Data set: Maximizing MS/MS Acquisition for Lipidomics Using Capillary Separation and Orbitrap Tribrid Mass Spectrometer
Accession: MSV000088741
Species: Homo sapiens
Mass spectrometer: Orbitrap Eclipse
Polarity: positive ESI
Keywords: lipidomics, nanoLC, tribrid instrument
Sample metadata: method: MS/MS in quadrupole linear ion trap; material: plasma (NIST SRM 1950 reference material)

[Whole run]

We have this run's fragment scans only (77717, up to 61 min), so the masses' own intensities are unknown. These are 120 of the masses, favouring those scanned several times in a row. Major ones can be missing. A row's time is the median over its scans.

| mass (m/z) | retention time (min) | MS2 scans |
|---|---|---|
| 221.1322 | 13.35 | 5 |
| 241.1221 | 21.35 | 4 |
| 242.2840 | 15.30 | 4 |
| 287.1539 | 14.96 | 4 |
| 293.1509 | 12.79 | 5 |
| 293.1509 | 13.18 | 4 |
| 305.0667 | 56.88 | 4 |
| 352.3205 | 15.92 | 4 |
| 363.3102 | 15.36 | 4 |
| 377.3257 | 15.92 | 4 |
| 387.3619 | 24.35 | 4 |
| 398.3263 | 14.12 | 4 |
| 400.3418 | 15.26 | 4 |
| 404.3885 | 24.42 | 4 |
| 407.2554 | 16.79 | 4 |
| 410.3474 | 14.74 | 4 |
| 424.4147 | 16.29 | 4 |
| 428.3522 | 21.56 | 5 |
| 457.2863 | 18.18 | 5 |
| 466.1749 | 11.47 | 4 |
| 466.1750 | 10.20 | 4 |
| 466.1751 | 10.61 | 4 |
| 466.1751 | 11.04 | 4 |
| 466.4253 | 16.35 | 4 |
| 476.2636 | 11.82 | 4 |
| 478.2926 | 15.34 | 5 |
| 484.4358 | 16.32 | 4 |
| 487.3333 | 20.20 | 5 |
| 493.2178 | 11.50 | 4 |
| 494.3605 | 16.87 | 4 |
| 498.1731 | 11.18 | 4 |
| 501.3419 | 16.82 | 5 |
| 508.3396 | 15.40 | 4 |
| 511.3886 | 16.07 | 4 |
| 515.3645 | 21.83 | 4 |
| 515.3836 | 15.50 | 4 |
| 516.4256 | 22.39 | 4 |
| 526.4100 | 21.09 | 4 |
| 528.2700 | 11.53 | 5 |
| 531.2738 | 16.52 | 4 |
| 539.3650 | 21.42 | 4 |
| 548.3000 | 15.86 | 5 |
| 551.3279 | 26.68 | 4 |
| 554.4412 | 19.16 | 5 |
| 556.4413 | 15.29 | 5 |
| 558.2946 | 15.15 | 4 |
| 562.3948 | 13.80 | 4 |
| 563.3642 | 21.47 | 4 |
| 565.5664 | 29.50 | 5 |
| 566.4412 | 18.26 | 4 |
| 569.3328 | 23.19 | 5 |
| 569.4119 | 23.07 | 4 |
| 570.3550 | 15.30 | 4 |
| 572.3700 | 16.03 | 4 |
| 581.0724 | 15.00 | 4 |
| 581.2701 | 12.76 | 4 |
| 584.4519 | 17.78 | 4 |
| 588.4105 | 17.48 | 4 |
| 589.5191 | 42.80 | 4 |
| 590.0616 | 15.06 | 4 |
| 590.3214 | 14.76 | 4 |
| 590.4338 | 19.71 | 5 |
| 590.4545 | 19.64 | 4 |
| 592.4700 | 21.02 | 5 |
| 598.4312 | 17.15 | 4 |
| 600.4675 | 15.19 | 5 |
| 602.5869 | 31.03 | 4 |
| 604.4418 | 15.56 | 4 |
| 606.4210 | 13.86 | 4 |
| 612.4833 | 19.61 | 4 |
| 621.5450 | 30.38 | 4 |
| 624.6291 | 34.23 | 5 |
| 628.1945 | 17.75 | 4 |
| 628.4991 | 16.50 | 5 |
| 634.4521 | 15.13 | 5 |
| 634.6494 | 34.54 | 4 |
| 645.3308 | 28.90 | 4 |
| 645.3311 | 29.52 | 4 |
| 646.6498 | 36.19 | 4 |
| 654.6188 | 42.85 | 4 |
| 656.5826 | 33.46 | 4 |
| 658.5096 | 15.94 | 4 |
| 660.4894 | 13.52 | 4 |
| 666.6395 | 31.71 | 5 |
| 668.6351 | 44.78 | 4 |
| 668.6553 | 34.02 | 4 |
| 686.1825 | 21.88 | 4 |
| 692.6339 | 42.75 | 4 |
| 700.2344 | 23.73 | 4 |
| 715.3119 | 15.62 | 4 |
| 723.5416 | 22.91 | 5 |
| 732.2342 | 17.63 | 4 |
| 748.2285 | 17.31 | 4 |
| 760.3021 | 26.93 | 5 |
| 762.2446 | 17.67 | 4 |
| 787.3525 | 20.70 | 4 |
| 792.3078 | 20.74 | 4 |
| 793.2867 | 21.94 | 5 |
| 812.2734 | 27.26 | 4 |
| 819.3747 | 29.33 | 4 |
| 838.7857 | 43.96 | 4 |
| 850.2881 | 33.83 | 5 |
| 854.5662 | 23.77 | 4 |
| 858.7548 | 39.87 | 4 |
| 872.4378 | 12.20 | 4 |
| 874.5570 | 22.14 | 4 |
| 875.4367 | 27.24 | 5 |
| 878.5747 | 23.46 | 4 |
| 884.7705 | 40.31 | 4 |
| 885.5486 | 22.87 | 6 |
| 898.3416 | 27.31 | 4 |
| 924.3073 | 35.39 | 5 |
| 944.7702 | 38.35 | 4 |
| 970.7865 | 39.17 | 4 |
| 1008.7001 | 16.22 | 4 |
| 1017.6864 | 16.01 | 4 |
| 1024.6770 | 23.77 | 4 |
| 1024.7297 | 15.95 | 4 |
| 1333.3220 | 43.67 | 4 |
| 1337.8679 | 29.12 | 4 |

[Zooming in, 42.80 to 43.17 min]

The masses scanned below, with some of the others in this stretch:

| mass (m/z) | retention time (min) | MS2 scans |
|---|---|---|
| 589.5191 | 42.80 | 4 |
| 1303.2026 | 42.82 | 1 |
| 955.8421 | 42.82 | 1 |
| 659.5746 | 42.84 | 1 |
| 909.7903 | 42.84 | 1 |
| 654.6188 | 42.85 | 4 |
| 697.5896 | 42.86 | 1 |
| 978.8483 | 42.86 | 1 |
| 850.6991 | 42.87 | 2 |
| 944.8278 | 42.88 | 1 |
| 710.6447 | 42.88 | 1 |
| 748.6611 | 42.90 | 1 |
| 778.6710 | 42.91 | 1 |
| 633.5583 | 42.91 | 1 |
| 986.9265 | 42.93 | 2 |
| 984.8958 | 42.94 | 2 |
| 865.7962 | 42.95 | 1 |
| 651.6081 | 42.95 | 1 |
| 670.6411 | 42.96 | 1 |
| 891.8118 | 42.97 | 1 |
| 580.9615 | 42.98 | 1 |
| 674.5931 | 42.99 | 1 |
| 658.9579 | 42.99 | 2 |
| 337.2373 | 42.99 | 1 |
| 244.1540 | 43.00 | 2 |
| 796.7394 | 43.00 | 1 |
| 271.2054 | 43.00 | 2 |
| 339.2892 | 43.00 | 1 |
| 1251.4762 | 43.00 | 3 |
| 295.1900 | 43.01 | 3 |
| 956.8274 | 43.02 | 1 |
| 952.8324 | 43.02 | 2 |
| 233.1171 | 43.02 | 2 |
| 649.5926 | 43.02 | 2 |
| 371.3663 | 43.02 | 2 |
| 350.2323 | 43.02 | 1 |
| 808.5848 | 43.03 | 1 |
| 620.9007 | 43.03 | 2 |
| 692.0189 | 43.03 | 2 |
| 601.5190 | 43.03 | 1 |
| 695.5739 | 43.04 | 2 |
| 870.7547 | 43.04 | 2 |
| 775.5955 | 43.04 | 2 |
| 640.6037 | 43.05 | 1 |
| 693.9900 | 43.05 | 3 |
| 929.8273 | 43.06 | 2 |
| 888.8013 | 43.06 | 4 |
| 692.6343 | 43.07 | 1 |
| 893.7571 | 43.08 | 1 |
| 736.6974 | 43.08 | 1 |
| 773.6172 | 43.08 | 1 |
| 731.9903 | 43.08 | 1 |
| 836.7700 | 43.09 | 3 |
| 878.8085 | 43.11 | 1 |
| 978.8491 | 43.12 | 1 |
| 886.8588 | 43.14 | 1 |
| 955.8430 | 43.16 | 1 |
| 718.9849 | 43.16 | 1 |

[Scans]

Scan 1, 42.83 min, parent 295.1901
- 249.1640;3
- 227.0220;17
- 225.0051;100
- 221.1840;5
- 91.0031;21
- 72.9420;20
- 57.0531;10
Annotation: Reads as siloxane background ion. This scan alone may not settle the call.

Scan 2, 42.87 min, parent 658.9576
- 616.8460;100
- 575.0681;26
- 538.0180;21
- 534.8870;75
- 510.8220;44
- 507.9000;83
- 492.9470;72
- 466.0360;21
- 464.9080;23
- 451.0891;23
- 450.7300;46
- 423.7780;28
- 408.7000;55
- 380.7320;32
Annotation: Reads as inorganic or metal-containing ion.

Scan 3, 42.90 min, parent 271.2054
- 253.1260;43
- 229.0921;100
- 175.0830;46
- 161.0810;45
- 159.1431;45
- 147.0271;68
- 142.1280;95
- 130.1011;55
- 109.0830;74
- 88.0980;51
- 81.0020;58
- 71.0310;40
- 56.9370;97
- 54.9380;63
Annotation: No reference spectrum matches. Formula: undetermined.

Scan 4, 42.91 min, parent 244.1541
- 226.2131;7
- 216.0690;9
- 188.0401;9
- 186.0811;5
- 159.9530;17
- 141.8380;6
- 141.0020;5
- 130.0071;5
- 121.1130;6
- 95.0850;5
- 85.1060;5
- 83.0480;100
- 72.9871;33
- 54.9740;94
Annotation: Ion formula probably C12H22NO4+.

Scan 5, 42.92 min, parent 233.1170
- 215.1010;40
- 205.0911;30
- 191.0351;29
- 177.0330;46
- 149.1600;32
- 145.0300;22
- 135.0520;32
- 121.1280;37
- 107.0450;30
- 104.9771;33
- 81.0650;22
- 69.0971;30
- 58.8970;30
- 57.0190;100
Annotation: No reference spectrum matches. Formula: undetermined.

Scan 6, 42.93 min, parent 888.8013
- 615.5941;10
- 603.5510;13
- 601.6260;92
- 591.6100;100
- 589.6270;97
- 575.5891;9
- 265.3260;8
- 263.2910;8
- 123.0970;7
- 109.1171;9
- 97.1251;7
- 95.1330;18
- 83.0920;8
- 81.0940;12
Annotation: Ion formula probably C56H106NO6+. Likely class: Glycerolipids.
Annotated peaks:
- 615.5941: C41H77NO2+•
- 601.6260: C42H81O+
- 589.6270: C41H81O+

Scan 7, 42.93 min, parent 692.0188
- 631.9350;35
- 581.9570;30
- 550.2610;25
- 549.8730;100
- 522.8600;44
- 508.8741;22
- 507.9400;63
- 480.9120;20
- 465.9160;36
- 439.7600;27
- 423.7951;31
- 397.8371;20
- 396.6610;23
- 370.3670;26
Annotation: Reads as inorganic or metal-containing ion.

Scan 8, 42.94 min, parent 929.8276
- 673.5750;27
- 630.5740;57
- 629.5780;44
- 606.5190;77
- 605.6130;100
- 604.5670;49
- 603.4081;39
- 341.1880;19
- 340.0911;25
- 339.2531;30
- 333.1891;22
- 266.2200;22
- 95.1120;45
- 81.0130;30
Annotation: Ion formula C58H109N2O6+; adduct and structure open. This ion alone may not settle the call.

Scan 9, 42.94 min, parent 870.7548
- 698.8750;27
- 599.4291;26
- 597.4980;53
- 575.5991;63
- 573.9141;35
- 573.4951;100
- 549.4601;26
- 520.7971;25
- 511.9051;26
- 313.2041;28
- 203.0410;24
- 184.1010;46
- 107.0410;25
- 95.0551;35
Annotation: Ion formula C55H100NO6+; adduct and structure open. Much of the strong signal is not assigned to this ion.

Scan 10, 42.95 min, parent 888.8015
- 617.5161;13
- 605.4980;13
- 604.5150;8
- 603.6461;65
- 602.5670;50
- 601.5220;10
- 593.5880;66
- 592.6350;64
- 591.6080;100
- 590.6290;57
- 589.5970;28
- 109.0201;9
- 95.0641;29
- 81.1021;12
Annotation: Ion formula C56H106NO6+; adduct and structure open.

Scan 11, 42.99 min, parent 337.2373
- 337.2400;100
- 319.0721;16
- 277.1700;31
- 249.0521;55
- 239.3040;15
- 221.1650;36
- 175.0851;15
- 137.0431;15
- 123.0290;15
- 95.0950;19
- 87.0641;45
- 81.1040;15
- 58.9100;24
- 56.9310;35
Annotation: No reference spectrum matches. Formula: undetermined.

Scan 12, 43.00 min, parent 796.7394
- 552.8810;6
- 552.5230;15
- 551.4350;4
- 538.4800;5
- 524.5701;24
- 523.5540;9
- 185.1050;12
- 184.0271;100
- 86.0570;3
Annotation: Ion formula probably C49H98NO6+. Much of the strong signal is not assigned to this ion.

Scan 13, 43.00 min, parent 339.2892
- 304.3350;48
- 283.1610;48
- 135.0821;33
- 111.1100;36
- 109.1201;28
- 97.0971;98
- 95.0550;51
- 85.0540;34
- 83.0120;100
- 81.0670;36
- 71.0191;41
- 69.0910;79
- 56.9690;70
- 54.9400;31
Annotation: Ion formula probably C21H39O3+. Much of the strong signal is not assigned to this ion.

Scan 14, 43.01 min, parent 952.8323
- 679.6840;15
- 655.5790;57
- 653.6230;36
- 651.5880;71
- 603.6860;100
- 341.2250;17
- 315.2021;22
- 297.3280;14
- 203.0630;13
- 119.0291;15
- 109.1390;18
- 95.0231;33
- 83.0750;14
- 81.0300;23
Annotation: Ion formula probably C61H110NO6+.

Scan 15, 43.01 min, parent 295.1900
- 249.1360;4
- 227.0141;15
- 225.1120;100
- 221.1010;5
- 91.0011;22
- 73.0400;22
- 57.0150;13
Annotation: Ion formula probably C17H27O4+.
Annotated peaks:
- 225.1120: C12H17O4+ (C5H10 lost)

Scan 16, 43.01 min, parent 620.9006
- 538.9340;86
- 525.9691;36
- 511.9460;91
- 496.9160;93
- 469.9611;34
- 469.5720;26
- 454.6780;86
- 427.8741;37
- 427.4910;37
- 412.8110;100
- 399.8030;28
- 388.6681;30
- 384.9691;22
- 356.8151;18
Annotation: Reads as inorganic or metal-containing ion.

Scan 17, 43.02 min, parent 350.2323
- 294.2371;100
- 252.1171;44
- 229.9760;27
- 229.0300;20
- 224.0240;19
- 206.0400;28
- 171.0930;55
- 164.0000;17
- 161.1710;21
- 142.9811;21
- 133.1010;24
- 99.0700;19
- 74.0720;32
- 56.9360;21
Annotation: Ion formula probably C20H32NO4+. Much of the strong signal is not assigned to this ion.

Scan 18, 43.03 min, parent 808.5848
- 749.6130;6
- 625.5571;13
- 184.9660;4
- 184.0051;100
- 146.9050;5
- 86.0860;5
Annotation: Ion formula probably C46H83NO8P+. Much of the strong signal is not assigned to this ion.

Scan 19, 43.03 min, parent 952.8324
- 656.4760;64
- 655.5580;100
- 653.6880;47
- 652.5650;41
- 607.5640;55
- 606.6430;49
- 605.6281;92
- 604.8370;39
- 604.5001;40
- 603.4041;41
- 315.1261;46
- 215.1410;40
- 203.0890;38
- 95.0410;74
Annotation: Ion formula probably C61H110NO6+. Much of the strong signal is not assigned to this ion.

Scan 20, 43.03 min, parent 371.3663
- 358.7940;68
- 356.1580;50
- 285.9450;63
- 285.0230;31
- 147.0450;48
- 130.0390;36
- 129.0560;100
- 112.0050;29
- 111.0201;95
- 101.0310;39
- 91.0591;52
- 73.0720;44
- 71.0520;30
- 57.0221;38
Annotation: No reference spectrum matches. Formula: undetermined.

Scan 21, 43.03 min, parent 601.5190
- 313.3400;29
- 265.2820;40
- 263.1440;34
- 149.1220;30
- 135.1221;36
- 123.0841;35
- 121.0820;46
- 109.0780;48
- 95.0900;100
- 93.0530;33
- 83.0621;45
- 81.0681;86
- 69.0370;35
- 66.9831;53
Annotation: Ion formula probably C39H69O4+.

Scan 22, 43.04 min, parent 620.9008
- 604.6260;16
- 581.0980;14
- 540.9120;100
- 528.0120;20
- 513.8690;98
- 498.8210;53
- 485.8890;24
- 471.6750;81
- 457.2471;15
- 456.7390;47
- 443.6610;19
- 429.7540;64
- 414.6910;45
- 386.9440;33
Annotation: Reads as inorganic or metal-containing ion.

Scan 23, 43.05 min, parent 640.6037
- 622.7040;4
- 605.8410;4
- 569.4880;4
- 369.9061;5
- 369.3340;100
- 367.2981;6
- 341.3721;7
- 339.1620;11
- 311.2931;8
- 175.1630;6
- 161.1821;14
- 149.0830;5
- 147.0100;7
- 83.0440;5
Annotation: Ion formula probably C43H78NO2+. This scan alone may not settle the call. Much of the strong signal is not assigned to this ion.

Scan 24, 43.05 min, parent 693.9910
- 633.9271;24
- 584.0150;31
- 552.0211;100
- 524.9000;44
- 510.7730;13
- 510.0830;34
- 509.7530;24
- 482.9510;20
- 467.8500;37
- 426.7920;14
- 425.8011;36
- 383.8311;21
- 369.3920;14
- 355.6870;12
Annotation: Reads as inorganic or metal-containing ion.

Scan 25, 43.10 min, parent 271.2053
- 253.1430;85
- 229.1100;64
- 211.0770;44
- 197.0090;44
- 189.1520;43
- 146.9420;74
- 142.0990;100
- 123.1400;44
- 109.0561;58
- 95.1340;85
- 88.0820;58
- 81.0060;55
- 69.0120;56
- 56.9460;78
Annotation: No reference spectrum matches. Formula: undetermined.

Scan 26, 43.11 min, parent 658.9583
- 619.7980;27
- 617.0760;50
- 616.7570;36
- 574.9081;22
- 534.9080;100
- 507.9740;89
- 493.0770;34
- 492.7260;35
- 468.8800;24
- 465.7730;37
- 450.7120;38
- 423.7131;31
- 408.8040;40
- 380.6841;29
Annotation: Reads as inorganic or metal-containing ion.

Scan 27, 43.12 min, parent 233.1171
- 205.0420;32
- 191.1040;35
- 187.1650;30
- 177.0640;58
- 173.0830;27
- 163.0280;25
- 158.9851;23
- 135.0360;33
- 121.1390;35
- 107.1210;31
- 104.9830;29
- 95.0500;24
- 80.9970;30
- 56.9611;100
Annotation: Ion formula probably C14H17O3+. Much of the strong signal is not assigned to this ion.

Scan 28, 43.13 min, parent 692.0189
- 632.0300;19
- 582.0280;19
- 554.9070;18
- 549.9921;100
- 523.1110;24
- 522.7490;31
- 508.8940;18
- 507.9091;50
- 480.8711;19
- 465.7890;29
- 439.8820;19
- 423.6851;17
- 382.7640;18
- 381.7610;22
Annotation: Reads as inorganic or metal-containing ion.

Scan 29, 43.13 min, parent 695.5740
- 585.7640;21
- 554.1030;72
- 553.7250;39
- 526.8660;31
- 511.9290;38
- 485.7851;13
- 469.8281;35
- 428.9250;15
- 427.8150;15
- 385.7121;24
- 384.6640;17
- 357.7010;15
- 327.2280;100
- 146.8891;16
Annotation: Ion formula probably C47H76NaO2+. This ion alone may not settle the call.

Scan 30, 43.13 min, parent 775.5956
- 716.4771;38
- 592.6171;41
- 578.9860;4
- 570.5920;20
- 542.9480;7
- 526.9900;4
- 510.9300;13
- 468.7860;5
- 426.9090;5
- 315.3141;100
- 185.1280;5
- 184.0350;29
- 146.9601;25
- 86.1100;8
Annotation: Ion formula probably C42H84N2O8P+.

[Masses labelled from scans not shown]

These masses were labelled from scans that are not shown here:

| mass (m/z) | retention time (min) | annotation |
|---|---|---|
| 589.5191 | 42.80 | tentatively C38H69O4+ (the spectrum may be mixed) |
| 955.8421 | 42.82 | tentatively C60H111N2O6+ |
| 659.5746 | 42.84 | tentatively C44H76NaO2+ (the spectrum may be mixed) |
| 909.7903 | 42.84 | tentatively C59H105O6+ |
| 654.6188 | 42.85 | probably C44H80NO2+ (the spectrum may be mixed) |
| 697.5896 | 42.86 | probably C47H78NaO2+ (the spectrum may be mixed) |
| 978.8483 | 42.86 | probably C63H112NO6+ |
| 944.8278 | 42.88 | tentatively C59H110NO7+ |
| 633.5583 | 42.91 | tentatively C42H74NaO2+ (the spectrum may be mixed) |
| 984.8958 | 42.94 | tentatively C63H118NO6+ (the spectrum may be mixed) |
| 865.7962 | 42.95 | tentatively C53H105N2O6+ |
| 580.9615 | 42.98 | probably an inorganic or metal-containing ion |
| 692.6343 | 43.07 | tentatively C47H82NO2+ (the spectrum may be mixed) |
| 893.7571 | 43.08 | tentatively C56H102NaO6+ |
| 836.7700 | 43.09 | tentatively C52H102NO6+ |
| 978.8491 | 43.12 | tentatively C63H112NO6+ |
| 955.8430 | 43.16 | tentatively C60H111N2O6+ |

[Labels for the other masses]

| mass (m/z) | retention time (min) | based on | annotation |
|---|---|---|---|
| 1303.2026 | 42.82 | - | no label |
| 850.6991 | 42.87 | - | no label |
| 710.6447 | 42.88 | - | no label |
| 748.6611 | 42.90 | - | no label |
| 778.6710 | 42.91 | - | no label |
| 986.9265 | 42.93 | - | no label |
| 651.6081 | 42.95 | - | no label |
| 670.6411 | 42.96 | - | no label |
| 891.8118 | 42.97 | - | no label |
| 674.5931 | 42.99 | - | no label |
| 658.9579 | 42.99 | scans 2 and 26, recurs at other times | probably an inorganic or metal-containing ion (perhaps background, or a peak's tail) |
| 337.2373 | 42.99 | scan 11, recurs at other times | no label (perhaps background, or a peak's tail) |
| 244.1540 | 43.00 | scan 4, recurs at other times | tentatively C12H22NO4+ (perhaps background, or a peak's tail) |
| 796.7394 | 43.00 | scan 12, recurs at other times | tentatively C49H98NO6+ (the spectrum may be mixed) (perhaps background, or a peak's tail) |
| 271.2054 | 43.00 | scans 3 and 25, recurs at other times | no label (perhaps background, or a peak's tail) |
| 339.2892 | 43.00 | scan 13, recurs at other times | tentatively C21H39O3+ (the spectrum may be mixed) (perhaps background, or a peak's tail) |
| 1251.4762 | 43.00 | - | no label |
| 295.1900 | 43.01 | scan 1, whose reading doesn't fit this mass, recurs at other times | no label (perhaps background, or a peak's tail) |
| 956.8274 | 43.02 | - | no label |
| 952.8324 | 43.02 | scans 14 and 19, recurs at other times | tentatively C61H110NO6+ (perhaps background, or a peak's tail) |
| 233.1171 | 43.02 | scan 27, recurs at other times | tentatively C14H17O3+ (the spectrum may be mixed) (perhaps background, or a peak's tail) |
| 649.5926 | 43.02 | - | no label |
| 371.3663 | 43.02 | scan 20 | no label |
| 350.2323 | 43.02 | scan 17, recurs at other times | tentatively C20H32NO4+ (the spectrum may be mixed) (perhaps background, or a peak's tail) |
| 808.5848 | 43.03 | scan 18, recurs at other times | tentatively C46H83NO8P+ (the spectrum may be mixed) (perhaps background, or a peak's tail) |
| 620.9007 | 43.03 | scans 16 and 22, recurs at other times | probably an inorganic or metal-containing ion (perhaps background, or a peak's tail) |
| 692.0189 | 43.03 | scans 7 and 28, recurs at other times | probably an inorganic or metal-containing ion (perhaps background, or a peak's tail) |
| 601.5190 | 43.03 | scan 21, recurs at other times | tentatively C39H69O4+ (perhaps background, or a peak's tail) |
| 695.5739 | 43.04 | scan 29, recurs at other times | tentatively C47H76NaO2+ (perhaps background, or a peak's tail) |
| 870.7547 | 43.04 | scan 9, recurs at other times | probably C55H100NO6+ (the spectrum may be mixed) (perhaps background, or a peak's tail) |
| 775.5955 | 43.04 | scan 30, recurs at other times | tentatively C42H84N2O8P+ (perhaps background, or a peak's tail) |
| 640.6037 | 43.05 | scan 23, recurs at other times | tentatively C43H78NO2+ (the spectrum may be mixed) (perhaps background, or a peak's tail) |
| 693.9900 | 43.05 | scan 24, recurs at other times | probably an inorganic or metal-containing ion (perhaps background, or a peak's tail) |
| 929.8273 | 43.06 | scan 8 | probably C58H109N2O6+ |
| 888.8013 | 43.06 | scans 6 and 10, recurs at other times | tentatively C56H106NO6+ (perhaps background, or a peak's tail) |
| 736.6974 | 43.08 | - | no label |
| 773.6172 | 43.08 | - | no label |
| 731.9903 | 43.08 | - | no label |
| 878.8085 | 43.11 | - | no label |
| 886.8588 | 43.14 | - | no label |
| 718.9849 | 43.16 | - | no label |